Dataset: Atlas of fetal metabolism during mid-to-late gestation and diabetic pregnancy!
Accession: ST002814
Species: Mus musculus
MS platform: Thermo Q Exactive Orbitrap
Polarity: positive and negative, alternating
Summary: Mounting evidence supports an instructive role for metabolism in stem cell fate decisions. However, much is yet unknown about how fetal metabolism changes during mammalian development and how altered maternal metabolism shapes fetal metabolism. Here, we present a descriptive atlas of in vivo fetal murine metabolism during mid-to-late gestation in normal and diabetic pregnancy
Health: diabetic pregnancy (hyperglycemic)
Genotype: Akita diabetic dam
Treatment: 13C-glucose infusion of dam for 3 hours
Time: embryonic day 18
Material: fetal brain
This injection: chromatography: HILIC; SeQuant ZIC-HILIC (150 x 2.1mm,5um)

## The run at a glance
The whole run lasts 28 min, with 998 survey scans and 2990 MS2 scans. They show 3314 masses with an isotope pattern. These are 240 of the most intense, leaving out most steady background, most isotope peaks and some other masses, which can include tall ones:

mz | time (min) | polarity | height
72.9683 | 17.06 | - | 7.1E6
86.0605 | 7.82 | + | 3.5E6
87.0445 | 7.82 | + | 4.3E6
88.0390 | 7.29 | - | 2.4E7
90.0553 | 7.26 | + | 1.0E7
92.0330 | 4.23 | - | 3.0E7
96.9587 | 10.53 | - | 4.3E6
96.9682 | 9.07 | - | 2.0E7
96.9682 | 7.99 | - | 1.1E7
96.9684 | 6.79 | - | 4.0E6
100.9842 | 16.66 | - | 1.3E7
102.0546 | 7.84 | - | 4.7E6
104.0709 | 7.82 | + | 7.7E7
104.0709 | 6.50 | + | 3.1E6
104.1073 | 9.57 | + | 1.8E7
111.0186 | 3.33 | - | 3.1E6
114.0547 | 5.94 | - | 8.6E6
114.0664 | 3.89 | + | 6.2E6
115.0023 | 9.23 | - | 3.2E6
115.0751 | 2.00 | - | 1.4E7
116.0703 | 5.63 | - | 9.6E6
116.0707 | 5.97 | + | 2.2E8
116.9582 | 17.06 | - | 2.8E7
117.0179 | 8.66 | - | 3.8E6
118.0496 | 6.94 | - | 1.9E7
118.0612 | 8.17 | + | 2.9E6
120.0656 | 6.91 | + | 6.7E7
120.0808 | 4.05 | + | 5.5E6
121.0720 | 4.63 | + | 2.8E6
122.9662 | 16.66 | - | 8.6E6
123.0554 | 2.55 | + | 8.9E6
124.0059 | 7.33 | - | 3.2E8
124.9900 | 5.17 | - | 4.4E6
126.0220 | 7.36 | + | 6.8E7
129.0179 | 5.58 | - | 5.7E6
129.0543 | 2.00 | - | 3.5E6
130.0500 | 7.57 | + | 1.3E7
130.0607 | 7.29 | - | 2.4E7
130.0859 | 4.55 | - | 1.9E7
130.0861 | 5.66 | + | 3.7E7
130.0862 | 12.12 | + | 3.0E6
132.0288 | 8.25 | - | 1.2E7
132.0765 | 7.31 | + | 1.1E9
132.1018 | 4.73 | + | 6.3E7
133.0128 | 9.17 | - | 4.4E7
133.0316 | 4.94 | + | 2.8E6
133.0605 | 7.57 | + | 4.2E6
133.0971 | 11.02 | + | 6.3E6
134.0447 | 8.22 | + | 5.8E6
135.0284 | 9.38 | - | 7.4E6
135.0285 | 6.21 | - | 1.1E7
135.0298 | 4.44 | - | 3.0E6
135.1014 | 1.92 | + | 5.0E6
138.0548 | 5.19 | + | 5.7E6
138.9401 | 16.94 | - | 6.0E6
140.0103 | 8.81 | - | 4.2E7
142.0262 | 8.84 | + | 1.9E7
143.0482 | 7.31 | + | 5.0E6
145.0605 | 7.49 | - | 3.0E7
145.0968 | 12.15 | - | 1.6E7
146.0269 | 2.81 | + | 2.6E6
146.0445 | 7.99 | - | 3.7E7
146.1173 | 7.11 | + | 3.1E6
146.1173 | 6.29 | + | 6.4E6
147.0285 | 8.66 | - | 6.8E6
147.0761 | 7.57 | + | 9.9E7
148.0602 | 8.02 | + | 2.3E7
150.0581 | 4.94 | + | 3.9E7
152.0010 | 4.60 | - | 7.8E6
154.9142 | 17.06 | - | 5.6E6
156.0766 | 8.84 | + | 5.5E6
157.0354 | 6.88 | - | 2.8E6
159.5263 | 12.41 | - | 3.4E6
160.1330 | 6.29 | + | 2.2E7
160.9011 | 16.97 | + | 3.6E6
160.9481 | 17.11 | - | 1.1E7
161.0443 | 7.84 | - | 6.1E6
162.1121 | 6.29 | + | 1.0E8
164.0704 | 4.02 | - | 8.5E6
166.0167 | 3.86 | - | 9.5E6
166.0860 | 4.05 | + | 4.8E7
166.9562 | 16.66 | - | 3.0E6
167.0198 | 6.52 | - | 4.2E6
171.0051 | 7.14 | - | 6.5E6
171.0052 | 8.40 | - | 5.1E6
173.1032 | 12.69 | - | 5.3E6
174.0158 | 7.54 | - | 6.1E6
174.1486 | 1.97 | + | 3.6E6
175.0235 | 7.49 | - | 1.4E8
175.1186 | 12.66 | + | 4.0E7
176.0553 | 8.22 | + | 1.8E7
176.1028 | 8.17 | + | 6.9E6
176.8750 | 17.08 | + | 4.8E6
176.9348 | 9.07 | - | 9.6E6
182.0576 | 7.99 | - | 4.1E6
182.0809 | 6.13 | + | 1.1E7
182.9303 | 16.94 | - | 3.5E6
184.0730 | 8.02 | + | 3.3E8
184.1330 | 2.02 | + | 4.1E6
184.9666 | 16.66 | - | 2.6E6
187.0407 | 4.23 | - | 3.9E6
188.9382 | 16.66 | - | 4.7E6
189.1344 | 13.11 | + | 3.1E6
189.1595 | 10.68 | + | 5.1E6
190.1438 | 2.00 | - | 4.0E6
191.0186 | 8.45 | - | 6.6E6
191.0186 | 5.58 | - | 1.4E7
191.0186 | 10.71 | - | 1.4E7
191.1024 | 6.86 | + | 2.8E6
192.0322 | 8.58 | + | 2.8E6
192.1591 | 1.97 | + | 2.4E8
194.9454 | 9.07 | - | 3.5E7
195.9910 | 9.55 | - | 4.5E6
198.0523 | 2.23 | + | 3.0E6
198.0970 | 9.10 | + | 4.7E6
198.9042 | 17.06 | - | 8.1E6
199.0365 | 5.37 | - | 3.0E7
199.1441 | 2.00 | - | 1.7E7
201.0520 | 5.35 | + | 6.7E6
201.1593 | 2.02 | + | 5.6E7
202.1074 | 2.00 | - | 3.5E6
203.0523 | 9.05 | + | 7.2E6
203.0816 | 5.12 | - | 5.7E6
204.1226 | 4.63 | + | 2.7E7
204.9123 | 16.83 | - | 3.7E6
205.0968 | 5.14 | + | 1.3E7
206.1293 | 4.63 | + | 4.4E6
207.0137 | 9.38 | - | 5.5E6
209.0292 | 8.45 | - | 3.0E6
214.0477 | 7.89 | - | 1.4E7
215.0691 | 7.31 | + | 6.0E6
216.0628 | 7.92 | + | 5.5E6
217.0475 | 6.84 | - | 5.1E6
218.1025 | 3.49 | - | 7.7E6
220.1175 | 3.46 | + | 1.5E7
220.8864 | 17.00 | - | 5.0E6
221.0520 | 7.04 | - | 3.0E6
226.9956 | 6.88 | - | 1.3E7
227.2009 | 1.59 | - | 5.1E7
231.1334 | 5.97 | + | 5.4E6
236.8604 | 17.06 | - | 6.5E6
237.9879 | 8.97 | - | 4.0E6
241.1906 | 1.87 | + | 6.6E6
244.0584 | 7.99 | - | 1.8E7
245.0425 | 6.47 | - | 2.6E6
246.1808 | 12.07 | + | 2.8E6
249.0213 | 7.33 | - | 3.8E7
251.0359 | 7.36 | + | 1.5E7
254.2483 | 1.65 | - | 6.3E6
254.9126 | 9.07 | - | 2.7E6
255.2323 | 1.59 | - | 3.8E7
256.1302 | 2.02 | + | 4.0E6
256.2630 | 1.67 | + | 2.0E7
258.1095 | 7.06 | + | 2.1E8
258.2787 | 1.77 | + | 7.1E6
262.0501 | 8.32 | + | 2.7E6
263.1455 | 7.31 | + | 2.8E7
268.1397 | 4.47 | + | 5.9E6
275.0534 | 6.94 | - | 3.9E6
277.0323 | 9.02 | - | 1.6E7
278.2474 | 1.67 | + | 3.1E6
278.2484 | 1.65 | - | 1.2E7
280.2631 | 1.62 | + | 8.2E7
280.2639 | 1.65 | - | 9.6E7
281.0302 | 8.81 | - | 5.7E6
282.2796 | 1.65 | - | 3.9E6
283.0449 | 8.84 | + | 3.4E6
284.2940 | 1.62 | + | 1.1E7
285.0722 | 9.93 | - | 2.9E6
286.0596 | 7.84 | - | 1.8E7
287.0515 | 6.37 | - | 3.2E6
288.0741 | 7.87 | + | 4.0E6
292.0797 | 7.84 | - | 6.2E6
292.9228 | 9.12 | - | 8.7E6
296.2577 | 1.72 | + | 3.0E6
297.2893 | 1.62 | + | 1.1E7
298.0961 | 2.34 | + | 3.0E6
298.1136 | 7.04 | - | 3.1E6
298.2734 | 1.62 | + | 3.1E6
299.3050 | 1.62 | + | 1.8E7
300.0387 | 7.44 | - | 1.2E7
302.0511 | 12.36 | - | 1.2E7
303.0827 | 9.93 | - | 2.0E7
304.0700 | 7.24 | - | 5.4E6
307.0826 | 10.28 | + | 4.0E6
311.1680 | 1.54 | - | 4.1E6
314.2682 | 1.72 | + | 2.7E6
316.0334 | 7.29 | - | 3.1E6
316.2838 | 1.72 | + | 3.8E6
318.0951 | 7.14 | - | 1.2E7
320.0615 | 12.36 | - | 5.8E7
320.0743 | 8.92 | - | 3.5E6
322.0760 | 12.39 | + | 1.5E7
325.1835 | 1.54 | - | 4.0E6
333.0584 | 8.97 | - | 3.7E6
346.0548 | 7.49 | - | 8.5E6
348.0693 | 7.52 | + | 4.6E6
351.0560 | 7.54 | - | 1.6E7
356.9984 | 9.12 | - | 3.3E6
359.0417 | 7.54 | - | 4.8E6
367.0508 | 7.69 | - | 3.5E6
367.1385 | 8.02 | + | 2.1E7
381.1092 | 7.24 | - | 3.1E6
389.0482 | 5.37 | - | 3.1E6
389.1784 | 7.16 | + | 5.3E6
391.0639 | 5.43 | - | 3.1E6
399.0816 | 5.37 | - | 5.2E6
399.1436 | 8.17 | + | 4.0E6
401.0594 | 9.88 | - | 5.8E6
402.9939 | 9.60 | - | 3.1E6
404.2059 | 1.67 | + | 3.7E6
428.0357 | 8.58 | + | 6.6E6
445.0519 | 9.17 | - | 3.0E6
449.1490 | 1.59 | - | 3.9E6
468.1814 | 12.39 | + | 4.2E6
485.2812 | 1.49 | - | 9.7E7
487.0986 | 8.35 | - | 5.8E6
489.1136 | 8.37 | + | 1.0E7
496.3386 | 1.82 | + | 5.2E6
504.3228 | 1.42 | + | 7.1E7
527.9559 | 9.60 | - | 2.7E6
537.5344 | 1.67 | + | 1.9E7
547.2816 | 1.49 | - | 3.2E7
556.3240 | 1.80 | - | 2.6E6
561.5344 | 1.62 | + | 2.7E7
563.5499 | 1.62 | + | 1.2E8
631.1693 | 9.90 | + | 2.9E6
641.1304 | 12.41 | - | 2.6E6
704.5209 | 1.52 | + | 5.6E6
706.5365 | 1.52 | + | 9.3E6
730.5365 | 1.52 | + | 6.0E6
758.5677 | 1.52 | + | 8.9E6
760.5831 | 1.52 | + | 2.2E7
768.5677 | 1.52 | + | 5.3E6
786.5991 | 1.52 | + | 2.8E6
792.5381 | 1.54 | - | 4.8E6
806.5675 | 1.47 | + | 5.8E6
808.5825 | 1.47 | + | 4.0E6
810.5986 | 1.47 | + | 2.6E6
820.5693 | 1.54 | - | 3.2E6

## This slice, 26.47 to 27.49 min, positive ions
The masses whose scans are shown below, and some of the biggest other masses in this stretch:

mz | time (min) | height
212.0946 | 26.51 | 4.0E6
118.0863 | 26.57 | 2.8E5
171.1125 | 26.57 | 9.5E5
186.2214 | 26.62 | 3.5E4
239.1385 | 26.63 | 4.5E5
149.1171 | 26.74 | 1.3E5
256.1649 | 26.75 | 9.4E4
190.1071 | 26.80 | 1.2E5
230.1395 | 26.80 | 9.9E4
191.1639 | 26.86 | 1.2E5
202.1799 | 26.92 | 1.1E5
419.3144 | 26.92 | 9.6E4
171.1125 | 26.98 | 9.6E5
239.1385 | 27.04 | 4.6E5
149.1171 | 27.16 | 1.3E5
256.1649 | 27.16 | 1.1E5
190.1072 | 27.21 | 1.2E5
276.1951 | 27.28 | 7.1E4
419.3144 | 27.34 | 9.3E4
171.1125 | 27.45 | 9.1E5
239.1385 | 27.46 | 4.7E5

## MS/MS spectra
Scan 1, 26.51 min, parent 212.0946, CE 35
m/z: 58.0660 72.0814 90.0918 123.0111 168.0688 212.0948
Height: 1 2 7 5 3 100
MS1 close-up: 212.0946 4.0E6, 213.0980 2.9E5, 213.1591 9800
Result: The ion is C7H18NO4S+. (p = 1.00). Likely class: Organic sulfonic acids and derivatives.
Annotated peaks: 212.0948 precursor | 168.0688 C5H14NO3S+ (loss of C2H4O) | 123.0111 C3H7O3S+ (loss of C4H11NO) | 90.0918 C4H12NO+ (loss of C3H6O3S) | 72.0814 C4H10N+ (loss of C3H8O4S) | 58.0660 C3H8N+ (loss of C4H10O4S)

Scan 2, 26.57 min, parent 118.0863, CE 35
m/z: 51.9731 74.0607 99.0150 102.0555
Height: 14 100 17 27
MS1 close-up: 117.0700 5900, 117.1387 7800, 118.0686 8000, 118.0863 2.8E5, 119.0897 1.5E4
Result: The ion is C5H12NO2+. (p = 1.00).
Annotated peaks: 102.0555 C4H8NO2+ (loss of CH4) | 74.0607 C3H8NO+ (loss of C2H4O)

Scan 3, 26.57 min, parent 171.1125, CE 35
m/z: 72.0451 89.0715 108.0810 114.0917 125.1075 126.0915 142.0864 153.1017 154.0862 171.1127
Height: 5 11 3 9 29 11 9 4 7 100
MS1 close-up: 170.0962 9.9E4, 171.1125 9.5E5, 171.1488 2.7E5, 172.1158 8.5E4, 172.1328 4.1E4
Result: The ion is C8H15N2O2+. (p = 0.99).
Annotated peaks: 171.1127 precursor | 154.0862 C8H12NO2+ (loss of NH3) | 153.1017 C8H13N2O+ (loss of H2O) | 142.0864 C7H12NO2+ (loss of CH3N) | 126.0915 C7H12NO+ (loss of CH3NO) | 125.1075 C7H13N2+ (loss of CH2O2) | 114.0917 C6H12NO+ (loss of C2H3NO) | 108.0810 C7H10N+ (loss of CH5NO2) | 89.0715 C3H9N2O+ (loss of C5H6O) | 72.0451 C3H6NO+ (loss of C5H9NO)
Chance of each structure for C8H14N2O2 [M+H]+: 1,5-diazecane-2,6-dione, O=C1CCCCNC(=O)CCN1 0.10 | other 0.90

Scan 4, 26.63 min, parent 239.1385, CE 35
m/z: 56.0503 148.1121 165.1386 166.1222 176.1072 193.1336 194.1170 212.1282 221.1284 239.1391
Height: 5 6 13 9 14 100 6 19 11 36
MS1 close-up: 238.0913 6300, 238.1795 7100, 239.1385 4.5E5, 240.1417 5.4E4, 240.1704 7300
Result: The ion is C12H19N2O3+. (p = 0.98).
Annotated peaks: 239.1391 precursor | 221.1284 C12H17N2O2+ (loss of H2O) | 212.1282 C11H18NO3+ (loss of HCN) | 194.1170 C11H16NO2+ (loss of CH3NO) | 193.1336 C11H17N2O+ (loss of CH2O2) | 176.1072 C11H14NO+ (loss of CH5NO2) | 166.1222 C10H16NO+ (loss of C2H3NO2) | 165.1386 C10H17N2+ (loss of C2H2O3) | 148.1121 C10H14N+ (loss of C2H5NO3) | 56.0503 C3H6N+ (loss of C9H13NO3)
Chance of each structure for C12H18N2O3 [M+H]+: O=C(O)C1C2CNCC(C2)C2CCCC(=O)N21 0.04 | 2-amino-6-(2-formyl-5-methylpyrrol-1-yl)hexanoic acid, Cc1ccc(C=O)n1CCCCC(N)C(=O)O (in silico) 0.04 | O=C(O)C1CC2(CN1)CC1(CCCC1)NC2=O 0.03 | other 0.89

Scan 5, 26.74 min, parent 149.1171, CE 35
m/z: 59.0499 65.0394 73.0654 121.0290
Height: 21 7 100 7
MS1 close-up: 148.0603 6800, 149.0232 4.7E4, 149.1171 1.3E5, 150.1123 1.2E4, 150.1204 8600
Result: C7H17O3+; most likely C7H16O3 as [M+H]+. No structure assigned. (p = 0.98).
Annotated peaks: 73.0654 C4H9O+ (loss of C3H8O2) | 65.0394 C5H5+ | 59.0499 C3H7O+ (loss of C4H10O2)
Chance of each structure for C7H16O3 [M+H]+: 1-(1-methoxypropan-2-yloxy)propan-2-ol, COCC(C)OCC(C)O 0.21 | 2-(2-methoxypropoxy)propan-1-ol, COC(C)COC(C)CO 0.03 | other 0.76

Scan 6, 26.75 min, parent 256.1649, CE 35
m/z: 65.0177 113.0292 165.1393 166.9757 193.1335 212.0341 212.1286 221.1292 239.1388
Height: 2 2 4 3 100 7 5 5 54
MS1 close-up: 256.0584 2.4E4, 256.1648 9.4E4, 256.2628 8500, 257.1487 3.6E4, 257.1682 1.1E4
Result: C12H22N3O3+; most likely C12H18N2O3 as [M+NH4]+. No structure assigned. (p = 0.94).
Annotated peaks: 239.1388 C12H19N2O3+ (loss of NH3) | 221.1292 C12H17N2O2+ (loss of H2O + NH3) | 212.1286 C11H18NO3+ (loss of CH4N2) | 193.1335 C11H17N2O+ (loss of CH5NO2) | 165.1393 C10H17N2+ (loss of C2H5NO3)

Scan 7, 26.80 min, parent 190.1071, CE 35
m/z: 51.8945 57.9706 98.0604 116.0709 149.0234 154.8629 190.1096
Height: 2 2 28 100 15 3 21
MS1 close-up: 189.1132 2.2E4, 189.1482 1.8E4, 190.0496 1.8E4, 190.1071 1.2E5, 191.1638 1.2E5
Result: The ion is C8H16NO4+. (p = 1.00).
Annotated peaks: 190.1096 precursor | 116.0709 C5H10NO2+ (loss of C3H6O2) | 98.0604 C5H8NO+ (loss of C3H8O3)

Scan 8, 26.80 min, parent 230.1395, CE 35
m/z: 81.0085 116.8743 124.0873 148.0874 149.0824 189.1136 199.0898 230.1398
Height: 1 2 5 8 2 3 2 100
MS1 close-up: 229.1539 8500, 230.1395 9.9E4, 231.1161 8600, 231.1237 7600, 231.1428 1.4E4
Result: The ion is C12H16N5+. (p = 1.00). Likely class: Diazines.
Annotated peaks: 230.1398 precursor | 189.1136 C10H13N4+ (loss of C2H3N) | 149.0824 C7H9N4+ (loss of C5H7N) | 148.0874 C8H10N3+ (loss of C4H6N2) | 124.0873 C6H10N3+ (loss of C6H6N2)

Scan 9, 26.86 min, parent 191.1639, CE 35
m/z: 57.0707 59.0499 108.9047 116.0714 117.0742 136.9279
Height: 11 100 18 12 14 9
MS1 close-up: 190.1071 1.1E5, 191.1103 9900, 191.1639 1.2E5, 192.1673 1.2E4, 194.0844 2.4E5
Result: C10H23O3+; most likely C10H22O3 as [M+H]+. No structure assigned. (p = 0.99). Likely class: Organooxygen compounds.
Annotated peaks: 59.0499 C3H7O+ (loss of C7H16O2) | 57.0707 C4H9+ (loss of C6H14O3)
Chance of each structure for C10H22O3 [M+H]+: 1-(1-butoxypropan-2-yloxy)propan-2-ol, CCCCOCC(C)OCC(C)O 0.19 | 2-(2-butoxypropoxy)propan-1-ol, CCCCOC(C)COC(C)CO 0.03 | other 0.78

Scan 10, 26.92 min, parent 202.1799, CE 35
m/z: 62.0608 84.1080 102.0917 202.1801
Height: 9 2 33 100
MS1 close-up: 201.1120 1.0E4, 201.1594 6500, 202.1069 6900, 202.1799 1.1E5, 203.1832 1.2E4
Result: The ion is C11H24NO2+. (p = 0.98).
Annotated peaks: 202.1801 precursor | 102.0917 C5H12NO+ (loss of C6H12O) | 62.0608 C2H8NO+ (loss of C9H16O)
Chance of each structure for C11H23NO2 [M+H]+: 4-Hydroxy-1-(2-hydroxyethyl)-2,2,6,6-tetramethylpiperidine, CC1(C)CC(O)CC(C)(C)N1CCO 0.46 | other 0.54

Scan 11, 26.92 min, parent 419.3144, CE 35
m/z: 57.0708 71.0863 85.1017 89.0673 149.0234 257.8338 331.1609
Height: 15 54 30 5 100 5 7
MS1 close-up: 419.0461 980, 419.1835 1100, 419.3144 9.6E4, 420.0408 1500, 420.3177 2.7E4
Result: Formula only (level 4): ion C26H43O4+; adduct uncertain.
Annotated peaks: 149.0234 C8H5O3+ | 85.1017 C6H13+ | 71.0863 C5H11+ | 57.0708 C4H9+

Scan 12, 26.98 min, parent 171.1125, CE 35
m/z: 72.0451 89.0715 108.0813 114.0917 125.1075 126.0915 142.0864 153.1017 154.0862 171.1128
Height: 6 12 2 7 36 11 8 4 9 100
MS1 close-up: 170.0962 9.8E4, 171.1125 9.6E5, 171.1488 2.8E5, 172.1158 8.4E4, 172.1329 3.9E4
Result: The ion is C8H15N2O2+. (p = 0.99).
Annotated peaks: 171.1128 precursor | 154.0862 C8H12NO2+ (loss of NH3) | 153.1017 C8H13N2O+ (loss of H2O) | 142.0864 C7H12NO2+ (loss of CH3N) | 126.0915 C7H12NO+ (loss of CH3NO) | 125.1075 C7H13N2+ (loss of CH2O2) | 114.0917 C6H12NO+ (loss of C2H3NO) | 108.0813 C7H10N+ (loss of CH5NO2) | 89.0715 C3H9N2O+ (loss of C5H6O) | 72.0451 C3H6NO+ (loss of C5H9NO)
Chance of each structure for C8H14N2O2 [M+H]+: 1,5-diazecane-2,6-dione, O=C1CCCCNC(=O)CCN1 0.10 | other 0.90

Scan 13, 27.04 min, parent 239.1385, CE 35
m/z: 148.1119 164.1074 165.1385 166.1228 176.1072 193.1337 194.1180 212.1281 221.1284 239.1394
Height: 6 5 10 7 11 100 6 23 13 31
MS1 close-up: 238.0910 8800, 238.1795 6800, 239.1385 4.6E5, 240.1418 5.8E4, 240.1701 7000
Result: The ion is C12H19N2O3+. (p = 0.98).
Annotated peaks: 239.1394 precursor | 221.1284 C12H17N2O2+ (loss of H2O) | 212.1281 C11H18NO3+ (loss of HCN) | 194.1180 C11H16NO2+ (loss of CH3NO) | 193.1337 C11H17N2O+ (loss of CH2O2) | 176.1072 C11H14NO+ (loss of CH5NO2) | 166.1228 C10H16NO+ (loss of C2H3NO2) | 165.1385 C10H17N2+ (loss of C2H2O3) | 164.1074 C10H14NO+ (loss of C2H5NO2) | 148.1119 C10H14N+ (loss of C2H5NO3)
Chance of each structure for C12H18N2O3 [M+H]+: O=C(O)C1C2CNCC(C2)C2CCCC(=O)N21 0.04 | 2-amino-6-(2-formyl-5-methylpyrrol-1-yl)hexanoic acid, Cc1ccc(C=O)n1CCCCC(N)C(=O)O (in silico) 0.04 | O=C(O)C1CC2(CN1)CC1(CCCC1)NC2=O 0.03 | other 0.89

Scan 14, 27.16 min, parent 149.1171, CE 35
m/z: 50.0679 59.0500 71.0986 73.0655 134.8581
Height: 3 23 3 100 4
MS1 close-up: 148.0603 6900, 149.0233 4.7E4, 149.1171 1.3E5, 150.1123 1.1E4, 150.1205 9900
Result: The ion is C7H17O3+. (p = 0.99).
Annotated peaks: 73.0655 C4H9O+ (loss of C3H8O2) | 59.0500 C3H7O+ (loss of C4H10O2)
Chance of each structure for C7H16O3 [M+H]+: 1-(1-methoxypropan-2-yloxy)propan-2-ol, COCC(C)OCC(C)O 0.07 | CC(CO)OCC(C)(C)O (in silico) 0.06 | 3-(2-methoxypropan-2-yloxy)propan-1-ol, COC(C)(C)OCCCO 0.03 | other 0.84

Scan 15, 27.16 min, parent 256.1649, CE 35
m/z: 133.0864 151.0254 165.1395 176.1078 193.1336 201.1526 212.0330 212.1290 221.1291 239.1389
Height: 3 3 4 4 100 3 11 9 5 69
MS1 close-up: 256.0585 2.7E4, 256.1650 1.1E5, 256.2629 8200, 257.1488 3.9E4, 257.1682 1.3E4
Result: C12H22N3O3+; most likely C12H18N2O3 as [M+NH4]+. No structure assigned. (p = 0.94).
Annotated peaks: 239.1389 C12H19N2O3+ (loss of NH3) | 221.1291 C12H17N2O2+ (loss of H2O + NH3) | 212.1290 C11H18NO3+ (loss of CH4N2) | 193.1336 C11H17N2O+ (loss of CH5NO2) | 176.1078 C11H14NO+

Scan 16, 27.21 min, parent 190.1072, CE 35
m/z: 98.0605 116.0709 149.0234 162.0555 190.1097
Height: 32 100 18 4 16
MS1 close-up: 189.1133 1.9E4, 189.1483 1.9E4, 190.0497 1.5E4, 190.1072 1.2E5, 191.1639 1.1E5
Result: The ion is C8H16NO4+. (p = 1.00). Likely class: Carboxylic acids and derivatives.
Annotated peaks: 116.0709 C5H10NO2+ (loss of C3H6O2) | 98.0605 C5H8NO+ (loss of C3H8O3)

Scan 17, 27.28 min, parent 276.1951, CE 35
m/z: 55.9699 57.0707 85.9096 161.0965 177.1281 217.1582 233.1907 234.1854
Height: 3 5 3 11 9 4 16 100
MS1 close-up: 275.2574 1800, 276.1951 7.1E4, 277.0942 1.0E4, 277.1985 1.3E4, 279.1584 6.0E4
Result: The ion is C17H26NO2+. (p = 0.93).
Annotated peaks: 234.1854 C15H24NO+ (loss of C2H2O) | 233.1907 C16H25O+ (loss of HNCO) | 217.1582 C15H21O+ (loss of C2H5NO) | 177.1281 C12H17O+ (loss of C5H9NO) | 161.0965 C11H13O+ (loss of C6H13NO) | 57.0707 C4H9+
Chance of each structure for C17H25NO2 [M+H]+: CC(C)(C)c1cc(C2CC(=O)N2)cc(C(C)(C)C)c1O (in silico) 0.10 | 3-(3,5-ditert-butyl-2-hydroxyphenyl)prop-2-enamide, CC(C)(C)c1cc(C=CC(N)=O)c(O)c(C(C)(C)C)c1 0.03 | other 0.87

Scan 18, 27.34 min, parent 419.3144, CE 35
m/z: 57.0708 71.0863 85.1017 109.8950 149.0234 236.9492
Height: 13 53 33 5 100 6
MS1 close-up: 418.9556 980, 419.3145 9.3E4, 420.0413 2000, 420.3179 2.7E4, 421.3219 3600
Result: Formula only (level 4): ion C26H43O4+; adduct uncertain.
Annotated peaks: 149.0234 C8H5O3+ | 85.1017 C6H13+ | 71.0863 C5H11+ | 57.0708 C4H9+

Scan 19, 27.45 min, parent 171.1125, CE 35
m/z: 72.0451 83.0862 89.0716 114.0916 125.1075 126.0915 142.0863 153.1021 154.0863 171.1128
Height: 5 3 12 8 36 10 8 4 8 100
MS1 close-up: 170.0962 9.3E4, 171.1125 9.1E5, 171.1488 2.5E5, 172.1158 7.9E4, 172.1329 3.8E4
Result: The ion is C8H15N2O2+. (p = 0.99).
Annotated peaks: 171.1128 precursor | 154.0863 C8H12NO2+ (loss of NH3) | 153.1021 C8H13N2O+ (loss of H2O) | 142.0863 C7H12NO2+ (loss of CH3N) | 126.0915 C7H12NO+ (loss of CH3NO) | 125.1075 C7H13N2+ (loss of CH2O2) | 114.0916 C6H12NO+ (loss of C2H3NO) | 89.0716 C3H9N2O+ (loss of C5H6O) | 83.0862 C6H11+ (loss of C2H4N2O2) | 72.0451 C3H6NO+ (loss of C5H9NO)
Chance of each structure for C8H14N2O2 [M+H]+: 1,5-diazecane-2,6-dione, O=C1CCCCNC(=O)CCN1 0.10 | other 0.90

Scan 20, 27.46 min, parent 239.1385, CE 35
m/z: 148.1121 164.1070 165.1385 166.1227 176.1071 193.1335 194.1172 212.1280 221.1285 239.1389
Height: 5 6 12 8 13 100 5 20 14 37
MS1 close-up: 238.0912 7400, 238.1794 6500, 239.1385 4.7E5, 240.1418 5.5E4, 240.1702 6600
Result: The ion is C12H19N2O3+. (p = 0.98).
Annotated peaks: 239.1389 precursor | 221.1285 C12H17N2O2+ (loss of H2O) | 212.1280 C11H18NO3+ (loss of HCN) | 194.1172 C11H16NO2+ (loss of CH3NO) | 193.1335 C11H17N2O+ (loss of CH2O2) | 176.1071 C11H14NO+ (loss of CH5NO2) | 166.1227 C10H16NO+ (loss of C2H3NO2) | 165.1385 C10H17N2+ (loss of C2H2O3) | 164.1070 C10H14NO+ (loss of C2H5NO2) | 148.1121 C10H14N+ (loss of C2H5NO3)
Chance of each structure for C12H18N2O3 [M+H]+: O=C(O)C1C2CNCC(C2)C2CCCC(=O)N21 0.04 | 2-amino-6-(2-formyl-5-methylpyrrol-1-yl)hexanoic acid, Cc1ccc(C=O)n1CCCCC(N)C(=O)O (in silico) 0.04 | O=C(O)C1CC2(CN1)CC1(CCCC1)NC2=O 0.03 | other 0.89

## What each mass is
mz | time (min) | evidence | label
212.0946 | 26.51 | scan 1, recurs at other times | C7H18NO4S+ (perhaps background, or a peak's tail)
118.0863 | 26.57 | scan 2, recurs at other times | C5H12NO2+ (perhaps background, or a peak's tail)
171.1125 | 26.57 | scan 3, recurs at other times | C8H15N2O2+ (perhaps background, or a peak's tail)
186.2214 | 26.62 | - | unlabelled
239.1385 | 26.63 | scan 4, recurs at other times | C12H19N2O3+ (perhaps background, or a peak's tail)
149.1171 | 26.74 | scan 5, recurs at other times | probably C7H16O3 [M+H]+ (perhaps background, or a peak's tail)
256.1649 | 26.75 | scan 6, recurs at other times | probably C12H18N2O3 [M+NH4]+ (perhaps background, or a peak's tail)
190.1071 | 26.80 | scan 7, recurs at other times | C8H16NO4+ (perhaps background, or a peak's tail)
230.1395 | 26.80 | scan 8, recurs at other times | C12H16N5+ (perhaps background, or a peak's tail)
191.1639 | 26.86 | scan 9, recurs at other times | probably C10H22O3 [M+H]+ (perhaps background, or a peak's tail)
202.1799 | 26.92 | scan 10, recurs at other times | C11H24NO2+ (perhaps background, or a peak's tail)
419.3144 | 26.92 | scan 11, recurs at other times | C26H43O4+ (perhaps background, or a peak's tail)
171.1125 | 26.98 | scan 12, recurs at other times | C8H15N2O2+ (perhaps background, or a peak's tail)
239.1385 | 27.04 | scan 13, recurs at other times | C12H19N2O3+ (perhaps background, or a peak's tail)
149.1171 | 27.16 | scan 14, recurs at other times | C7H17O3+ (perhaps background, or a peak's tail)
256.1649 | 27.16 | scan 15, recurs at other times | probably C12H18N2O3 [M+NH4]+ (perhaps background, or a peak's tail)
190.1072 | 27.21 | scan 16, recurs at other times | C8H16NO4+ (perhaps background, or a peak's tail)
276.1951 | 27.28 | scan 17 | C17H26NO2+
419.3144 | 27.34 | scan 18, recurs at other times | C26H43O4+ (perhaps background, or a peak's tail)
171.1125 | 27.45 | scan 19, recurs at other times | C8H15N2O2+ (perhaps background, or a peak's tail)
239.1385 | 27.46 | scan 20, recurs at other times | C12H19N2O3+ (perhaps background, or a peak's tail)